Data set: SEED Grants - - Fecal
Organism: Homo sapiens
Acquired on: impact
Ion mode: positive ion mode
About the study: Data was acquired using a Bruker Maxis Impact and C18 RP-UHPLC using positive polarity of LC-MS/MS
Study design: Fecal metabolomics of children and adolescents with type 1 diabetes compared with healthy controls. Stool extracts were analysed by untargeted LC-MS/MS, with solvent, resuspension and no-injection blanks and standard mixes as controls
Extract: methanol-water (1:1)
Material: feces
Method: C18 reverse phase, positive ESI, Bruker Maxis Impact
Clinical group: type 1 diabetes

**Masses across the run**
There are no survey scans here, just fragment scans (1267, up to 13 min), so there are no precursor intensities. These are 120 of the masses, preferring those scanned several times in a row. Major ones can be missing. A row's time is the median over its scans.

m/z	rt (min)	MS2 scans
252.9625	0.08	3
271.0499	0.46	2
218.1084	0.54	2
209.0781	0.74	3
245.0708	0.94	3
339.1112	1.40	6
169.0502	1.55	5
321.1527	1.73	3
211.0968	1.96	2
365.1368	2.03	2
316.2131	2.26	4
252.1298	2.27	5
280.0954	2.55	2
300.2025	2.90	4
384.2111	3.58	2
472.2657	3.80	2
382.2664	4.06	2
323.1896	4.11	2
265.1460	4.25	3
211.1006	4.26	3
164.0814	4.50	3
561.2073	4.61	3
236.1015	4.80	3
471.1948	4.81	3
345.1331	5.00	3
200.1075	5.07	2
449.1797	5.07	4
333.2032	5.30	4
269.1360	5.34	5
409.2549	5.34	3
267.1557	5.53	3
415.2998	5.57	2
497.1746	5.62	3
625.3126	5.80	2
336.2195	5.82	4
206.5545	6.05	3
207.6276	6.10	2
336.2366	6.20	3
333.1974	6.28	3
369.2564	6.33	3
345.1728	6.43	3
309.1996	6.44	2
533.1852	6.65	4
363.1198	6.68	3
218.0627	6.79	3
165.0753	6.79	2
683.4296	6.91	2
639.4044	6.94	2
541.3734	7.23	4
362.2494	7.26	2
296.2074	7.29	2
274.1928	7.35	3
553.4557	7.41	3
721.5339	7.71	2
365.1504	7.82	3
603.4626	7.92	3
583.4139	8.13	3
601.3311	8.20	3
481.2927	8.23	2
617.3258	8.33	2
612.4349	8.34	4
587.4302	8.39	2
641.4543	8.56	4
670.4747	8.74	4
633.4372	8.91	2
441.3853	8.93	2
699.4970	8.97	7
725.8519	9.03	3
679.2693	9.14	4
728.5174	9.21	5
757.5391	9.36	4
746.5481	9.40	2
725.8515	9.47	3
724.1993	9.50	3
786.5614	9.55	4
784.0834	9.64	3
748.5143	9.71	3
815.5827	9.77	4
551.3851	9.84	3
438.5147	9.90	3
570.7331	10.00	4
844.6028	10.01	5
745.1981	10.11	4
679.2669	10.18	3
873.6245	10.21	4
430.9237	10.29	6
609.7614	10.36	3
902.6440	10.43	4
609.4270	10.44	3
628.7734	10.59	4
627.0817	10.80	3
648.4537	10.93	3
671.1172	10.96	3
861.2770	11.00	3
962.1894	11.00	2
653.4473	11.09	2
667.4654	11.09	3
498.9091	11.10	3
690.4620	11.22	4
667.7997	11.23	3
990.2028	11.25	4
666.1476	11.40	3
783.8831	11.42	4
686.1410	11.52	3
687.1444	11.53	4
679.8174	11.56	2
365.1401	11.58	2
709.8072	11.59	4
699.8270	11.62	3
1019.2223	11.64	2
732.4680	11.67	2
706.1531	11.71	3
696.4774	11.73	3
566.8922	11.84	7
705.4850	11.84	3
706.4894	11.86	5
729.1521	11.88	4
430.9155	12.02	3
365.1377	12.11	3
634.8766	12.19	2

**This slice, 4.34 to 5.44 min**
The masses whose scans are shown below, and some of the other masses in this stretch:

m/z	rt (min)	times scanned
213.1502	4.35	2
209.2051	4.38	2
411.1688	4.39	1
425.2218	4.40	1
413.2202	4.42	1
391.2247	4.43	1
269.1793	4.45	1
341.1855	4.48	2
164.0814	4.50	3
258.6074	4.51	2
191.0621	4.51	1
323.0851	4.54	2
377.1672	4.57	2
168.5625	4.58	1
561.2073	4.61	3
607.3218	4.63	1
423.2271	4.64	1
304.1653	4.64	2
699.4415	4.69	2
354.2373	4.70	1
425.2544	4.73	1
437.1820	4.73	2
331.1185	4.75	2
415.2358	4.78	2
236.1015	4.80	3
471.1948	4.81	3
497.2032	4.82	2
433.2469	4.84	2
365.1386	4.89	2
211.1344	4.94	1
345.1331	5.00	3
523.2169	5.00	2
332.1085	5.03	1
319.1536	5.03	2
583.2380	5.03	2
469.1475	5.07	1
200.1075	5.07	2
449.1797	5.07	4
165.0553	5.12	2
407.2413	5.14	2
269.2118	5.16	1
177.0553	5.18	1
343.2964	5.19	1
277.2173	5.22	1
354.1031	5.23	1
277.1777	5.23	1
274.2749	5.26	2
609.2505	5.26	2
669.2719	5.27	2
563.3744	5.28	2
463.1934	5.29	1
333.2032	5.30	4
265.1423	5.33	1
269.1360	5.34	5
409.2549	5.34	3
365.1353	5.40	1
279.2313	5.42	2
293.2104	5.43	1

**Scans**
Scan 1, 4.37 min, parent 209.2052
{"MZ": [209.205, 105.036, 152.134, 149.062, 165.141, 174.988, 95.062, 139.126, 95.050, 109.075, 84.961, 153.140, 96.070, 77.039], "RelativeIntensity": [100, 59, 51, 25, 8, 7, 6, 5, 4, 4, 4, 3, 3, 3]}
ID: Fragments with one fitting formula: 165.141 C10H17N2+.

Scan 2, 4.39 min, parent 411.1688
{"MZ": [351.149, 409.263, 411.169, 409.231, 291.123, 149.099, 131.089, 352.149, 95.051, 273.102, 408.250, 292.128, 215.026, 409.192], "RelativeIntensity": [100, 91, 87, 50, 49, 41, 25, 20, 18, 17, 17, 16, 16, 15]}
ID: Losses from the precursor: C2H4O2 to 351.149.

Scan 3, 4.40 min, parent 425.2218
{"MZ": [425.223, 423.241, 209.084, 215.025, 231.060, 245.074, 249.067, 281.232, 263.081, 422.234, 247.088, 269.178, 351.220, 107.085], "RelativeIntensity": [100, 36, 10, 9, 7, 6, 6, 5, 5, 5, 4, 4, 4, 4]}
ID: Losses from the precursor: C2H2O3 to 351.220.

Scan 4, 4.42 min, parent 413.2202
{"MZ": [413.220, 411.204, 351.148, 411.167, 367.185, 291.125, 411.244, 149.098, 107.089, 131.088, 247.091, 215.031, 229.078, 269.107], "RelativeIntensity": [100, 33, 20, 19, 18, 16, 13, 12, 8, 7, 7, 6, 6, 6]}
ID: Best ion formula, uncertain: C19H34NaO8+. Another ion of the same compound would help confirm this.

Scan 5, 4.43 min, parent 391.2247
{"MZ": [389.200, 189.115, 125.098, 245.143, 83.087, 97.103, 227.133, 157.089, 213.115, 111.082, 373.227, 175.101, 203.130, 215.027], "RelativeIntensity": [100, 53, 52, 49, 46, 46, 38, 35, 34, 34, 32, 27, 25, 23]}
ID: Fragments with one fitting formula: 125.098 C8H13O+, 97.103 C7H13+, 83.087 C6H11+.

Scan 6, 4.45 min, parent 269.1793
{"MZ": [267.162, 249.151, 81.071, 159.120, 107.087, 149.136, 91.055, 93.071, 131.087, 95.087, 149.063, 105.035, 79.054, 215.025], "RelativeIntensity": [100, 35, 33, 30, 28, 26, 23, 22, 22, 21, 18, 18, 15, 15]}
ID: Fragments with one fitting formula: 107.087 C8H11+, 95.087 C7H11+, 93.071 C7H9+, 81.071 C6H9+.

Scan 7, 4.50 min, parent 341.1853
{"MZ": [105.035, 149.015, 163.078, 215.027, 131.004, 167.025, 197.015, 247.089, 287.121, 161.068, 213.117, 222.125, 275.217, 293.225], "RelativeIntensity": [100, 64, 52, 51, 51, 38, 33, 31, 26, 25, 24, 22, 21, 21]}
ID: Unassigned.

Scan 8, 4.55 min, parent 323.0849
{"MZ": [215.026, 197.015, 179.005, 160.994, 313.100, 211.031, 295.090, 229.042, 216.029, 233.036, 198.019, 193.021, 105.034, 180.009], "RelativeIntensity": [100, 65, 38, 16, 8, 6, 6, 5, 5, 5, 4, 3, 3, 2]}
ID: Ranked ion formulas (unconfirmed): C12H16N2NaO7+ 0.12.

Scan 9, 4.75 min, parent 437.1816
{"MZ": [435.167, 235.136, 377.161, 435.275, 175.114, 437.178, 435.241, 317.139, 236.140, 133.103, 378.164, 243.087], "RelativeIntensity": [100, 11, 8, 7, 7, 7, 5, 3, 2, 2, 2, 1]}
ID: Best ion formula, uncertain: C20H30NaO9+. This scan alone may not settle the call.

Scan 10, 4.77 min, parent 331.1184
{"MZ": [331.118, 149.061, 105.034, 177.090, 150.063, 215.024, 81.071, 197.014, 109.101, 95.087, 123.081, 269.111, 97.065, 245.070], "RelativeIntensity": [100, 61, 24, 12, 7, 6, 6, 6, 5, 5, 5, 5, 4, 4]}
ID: Best ion formula, uncertain: C18H19O6+. This scan alone may not settle the call. (p = 0.81).
Peak formulas, by exact mass: 81.071 C6H9+ | 95.087 C7H11+ | 97.065 C6H9O+ | 105.034 C7H5O+ | 109.101 C8H13+ | 123.081 C8H11O+ | 149.061 C9H9O2+ | 177.090 C11H13O2+ | 331.118 precursor

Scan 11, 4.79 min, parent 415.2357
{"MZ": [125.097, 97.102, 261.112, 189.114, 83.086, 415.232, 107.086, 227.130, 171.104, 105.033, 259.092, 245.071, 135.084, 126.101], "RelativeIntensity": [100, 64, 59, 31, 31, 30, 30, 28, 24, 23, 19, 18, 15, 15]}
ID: Best ion formula, uncertain: C21H35O8+. (p = 0.76).
Peak formulas, by exact mass: 83.086 C6H11+ | 97.102 C7H13+ | 105.033 C7H5O+ | 107.086 C8H11+ | 125.097 C8H13O+ | 171.104 C9H15O3+ | 189.114 C9H17O4+ | 227.130 C12H19O4+ | 415.232 precursor

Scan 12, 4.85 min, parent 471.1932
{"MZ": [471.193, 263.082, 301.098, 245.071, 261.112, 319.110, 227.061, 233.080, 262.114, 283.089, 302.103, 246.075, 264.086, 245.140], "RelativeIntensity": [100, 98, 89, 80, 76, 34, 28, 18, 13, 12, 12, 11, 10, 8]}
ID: Ranked ion formulas (unconfirmed): C28H27N2O5+ 0.18.

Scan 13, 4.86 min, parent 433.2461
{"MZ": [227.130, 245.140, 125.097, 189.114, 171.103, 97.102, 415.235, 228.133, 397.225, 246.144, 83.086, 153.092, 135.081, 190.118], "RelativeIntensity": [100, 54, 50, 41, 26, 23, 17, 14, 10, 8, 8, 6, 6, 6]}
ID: Likely magnesium adduct ion: MgC18H39N3O5S+. (p = 0.54)

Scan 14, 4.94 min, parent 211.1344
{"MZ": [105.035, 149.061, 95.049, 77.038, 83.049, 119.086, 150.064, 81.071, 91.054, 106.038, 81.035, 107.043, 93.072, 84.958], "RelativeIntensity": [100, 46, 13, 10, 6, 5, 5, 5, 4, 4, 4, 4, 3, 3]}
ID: Likely formula C12H18O3 ([M+H]+, ion C12H19O3+). (p = 0.84).
Peak formulas, by exact mass: 77.038 C6H5+ | 81.071 C6H9+ | 83.049 C5H7O+ | 91.054 C7H7+ | 95.049 C6H7O+ | 105.035 C7H5O+ | 119.086 C9H11+ (loss of C3H8O3) | 149.061 C9H9O2+

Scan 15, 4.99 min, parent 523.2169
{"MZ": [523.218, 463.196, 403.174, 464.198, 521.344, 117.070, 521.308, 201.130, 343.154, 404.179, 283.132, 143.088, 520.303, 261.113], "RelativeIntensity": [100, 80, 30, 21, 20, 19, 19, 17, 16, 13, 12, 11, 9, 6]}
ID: Likely formula C24H36O11 ([M+Na]+, ion C24H36NaO11+). (p = 0.89).
Peak formulas, by exact mass: 117.070 C9H9+ | 143.088 C11H11+ | 201.130 C14H17O+ | 343.154 C18H24NaO5+ | 463.196 C22H32NaO9+ (loss of C2H4O2) | 523.218 precursor

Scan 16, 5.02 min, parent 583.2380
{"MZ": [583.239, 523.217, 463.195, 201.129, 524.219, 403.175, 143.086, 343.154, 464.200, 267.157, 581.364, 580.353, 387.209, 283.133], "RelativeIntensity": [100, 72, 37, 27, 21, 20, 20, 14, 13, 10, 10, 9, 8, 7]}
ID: Best ion formula, uncertain: C26H40NaO13+. (p = 0.58).
Peak formulas, by exact mass: 143.086 C11H11+ | 201.129 C14H17O+ | 343.154 C18H24NaO5+ | 403.175 C20H28NaO7+ | 523.217 C24H36NaO11+ (loss of C2H4O2) | 583.239 precursor

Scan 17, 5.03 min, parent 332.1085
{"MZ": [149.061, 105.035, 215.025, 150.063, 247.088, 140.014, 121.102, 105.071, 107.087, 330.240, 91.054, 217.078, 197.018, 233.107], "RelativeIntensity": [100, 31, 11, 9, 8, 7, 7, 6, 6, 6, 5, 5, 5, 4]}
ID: Fragments with one fitting formula: 121.102 C9H13+, 107.087 C8H11+.

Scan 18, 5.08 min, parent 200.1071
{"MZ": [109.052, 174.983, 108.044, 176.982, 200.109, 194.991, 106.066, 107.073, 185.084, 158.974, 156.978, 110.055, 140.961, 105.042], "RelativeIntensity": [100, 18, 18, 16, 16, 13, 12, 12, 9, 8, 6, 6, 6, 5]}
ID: Likely formula C13H13NO ([M+H]+, ion C13H14NO+). This scan alone may not settle the call. (p = 0.79).
Peak formulas, by exact mass: 106.066 C7H8N+ (loss of C6H6O) | 108.044 C6H6NO+ (loss of C7H8) | 200.109 precursor

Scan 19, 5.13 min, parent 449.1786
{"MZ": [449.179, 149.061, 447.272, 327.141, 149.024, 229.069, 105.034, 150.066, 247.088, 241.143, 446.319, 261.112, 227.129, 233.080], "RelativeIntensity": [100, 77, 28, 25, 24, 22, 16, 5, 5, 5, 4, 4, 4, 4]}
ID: Best ion formula, uncertain: C21H30NaO9+. (p = 0.51).
Peak formulas, by exact mass: 105.034 C7H5O+ | 149.024 C8H5O3+ | 149.061 C9H9O2+ | 227.129 C12H19O4+ | 449.179 precursor

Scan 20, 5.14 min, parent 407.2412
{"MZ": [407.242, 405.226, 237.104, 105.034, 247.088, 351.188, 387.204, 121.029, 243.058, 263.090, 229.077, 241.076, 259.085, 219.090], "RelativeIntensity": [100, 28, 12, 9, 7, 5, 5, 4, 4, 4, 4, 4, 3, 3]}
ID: Unknown.

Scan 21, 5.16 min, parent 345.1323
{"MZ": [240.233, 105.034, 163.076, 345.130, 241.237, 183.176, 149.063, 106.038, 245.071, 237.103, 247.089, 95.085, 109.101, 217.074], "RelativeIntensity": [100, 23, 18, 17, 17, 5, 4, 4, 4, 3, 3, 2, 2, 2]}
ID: The ion is C19H21O6+. This scan alone may not settle the call. Much of the strong signal is not assigned to this ion.

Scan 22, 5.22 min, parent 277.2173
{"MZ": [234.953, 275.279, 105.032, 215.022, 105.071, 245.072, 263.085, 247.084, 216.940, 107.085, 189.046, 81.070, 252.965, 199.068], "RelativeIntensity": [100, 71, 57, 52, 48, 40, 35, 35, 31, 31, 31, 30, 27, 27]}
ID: Best ion formula, uncertain: C18H29O2+.

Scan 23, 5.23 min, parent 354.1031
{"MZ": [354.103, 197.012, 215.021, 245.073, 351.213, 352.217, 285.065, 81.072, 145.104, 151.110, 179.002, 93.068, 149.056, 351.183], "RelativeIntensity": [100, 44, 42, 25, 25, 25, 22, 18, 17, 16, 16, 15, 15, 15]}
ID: Fragments with one fitting formula: 81.072 C6H9+.

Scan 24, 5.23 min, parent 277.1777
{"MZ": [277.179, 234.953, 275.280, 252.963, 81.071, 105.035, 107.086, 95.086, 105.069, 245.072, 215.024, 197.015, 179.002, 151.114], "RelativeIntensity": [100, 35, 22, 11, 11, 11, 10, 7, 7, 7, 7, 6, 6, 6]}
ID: Fragments with one fitting formula: 151.114 C10H15O+, 107.086 C8H11+, 81.071 C6H9+.

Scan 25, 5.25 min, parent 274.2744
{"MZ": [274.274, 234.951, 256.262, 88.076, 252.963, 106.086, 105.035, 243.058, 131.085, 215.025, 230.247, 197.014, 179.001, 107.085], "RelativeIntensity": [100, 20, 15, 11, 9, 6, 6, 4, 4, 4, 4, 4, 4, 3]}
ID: Best ion formula, uncertain: C16H36NO2+.

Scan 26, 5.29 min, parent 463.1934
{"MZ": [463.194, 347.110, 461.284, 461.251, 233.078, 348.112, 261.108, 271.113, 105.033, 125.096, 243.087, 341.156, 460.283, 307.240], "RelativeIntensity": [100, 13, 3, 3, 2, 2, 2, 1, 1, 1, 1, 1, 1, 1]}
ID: Likely formula C22H32O9 ([M+Na]+, ion C22H32NaO9+). (p = 0.84).
Peak formulas, by exact mass: 125.096 C8H13O+ | 233.078 C11H14NaO4+ | 261.108 C13H18NaO4+ | 271.113 C11H20NaO6+ | 341.156 C15H26NaO7+ | 347.110 C16H20NaO7+ | 463.194 precursor

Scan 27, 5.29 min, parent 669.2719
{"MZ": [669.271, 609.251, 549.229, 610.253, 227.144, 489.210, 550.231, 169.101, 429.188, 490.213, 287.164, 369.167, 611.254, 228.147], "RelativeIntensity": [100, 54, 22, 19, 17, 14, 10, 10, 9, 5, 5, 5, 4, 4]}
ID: Likely formula C30H46O15 ([M+Na]+, ion C30H46NaO15+). This scan alone may not settle the call. (p = 0.70).
Peak formulas, by exact mass: 369.167 C20H26NaO5+ | 429.188 C22H30NaO7+ | 489.210 C24H34NaO9+ | 609.251 C28H42NaO13+ (loss of C2H4O2) | 669.271 precursor

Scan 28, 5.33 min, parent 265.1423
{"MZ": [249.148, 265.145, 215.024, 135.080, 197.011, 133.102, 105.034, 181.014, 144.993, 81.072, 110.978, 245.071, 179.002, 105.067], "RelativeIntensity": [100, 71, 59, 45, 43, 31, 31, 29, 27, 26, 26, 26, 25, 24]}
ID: Best ion formula, uncertain: C15H21O4+. This scan alone may not settle the call.

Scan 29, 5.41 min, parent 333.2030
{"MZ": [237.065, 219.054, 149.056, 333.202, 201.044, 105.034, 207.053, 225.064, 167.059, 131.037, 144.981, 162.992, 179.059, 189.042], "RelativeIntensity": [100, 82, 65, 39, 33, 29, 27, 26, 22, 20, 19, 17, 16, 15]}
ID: Likely calcium adduct ion: CaC14H33N2O4+. (p = 0.67)

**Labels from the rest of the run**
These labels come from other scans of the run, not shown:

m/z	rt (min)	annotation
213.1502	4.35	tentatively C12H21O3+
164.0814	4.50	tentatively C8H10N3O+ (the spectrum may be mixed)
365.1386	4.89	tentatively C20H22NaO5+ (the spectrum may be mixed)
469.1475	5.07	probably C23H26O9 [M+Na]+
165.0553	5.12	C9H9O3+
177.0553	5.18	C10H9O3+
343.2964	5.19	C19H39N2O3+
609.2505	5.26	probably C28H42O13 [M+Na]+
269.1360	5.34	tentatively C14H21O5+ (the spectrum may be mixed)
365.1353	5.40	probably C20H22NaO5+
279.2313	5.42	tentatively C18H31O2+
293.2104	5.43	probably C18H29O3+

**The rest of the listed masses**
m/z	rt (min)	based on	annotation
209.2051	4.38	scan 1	no label
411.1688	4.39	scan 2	no label
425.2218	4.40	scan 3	no label
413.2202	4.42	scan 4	tentatively C19H34NaO8+
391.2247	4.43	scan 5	no label
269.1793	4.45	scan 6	no label
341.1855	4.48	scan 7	no label
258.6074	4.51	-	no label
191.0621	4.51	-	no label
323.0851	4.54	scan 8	no label
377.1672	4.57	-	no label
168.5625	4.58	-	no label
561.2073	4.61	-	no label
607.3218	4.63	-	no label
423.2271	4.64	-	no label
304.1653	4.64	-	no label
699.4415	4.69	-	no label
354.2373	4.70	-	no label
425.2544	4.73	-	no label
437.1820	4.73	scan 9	tentatively C20H30NaO9+
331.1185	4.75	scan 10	tentatively C18H19O6+
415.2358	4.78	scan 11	tentatively C21H35O8+
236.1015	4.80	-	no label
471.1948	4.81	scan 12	no label
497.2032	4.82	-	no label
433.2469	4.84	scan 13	probably a magnesium adduct ion
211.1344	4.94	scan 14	probably C12H18O3 [M+H]+
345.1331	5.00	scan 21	probably C19H21O6+ (the spectrum may be mixed)
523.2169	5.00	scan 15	probably C24H36O11 [M+Na]+
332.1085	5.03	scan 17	no label
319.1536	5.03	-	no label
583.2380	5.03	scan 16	tentatively C26H40NaO13+
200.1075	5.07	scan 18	probably C13H13NO [M+H]+
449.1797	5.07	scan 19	tentatively C21H30NaO9+
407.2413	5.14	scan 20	no label
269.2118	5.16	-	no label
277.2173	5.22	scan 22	tentatively C18H29O2+
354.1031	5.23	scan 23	no label
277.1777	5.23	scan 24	no label
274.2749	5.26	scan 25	tentatively C16H36NO2+
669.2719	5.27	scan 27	probably C30H46O15 [M+Na]+
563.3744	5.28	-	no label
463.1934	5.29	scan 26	probably C22H32O9 [M+Na]+
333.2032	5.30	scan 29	probably a calcium adduct ion
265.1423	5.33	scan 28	tentatively C15H21O4+
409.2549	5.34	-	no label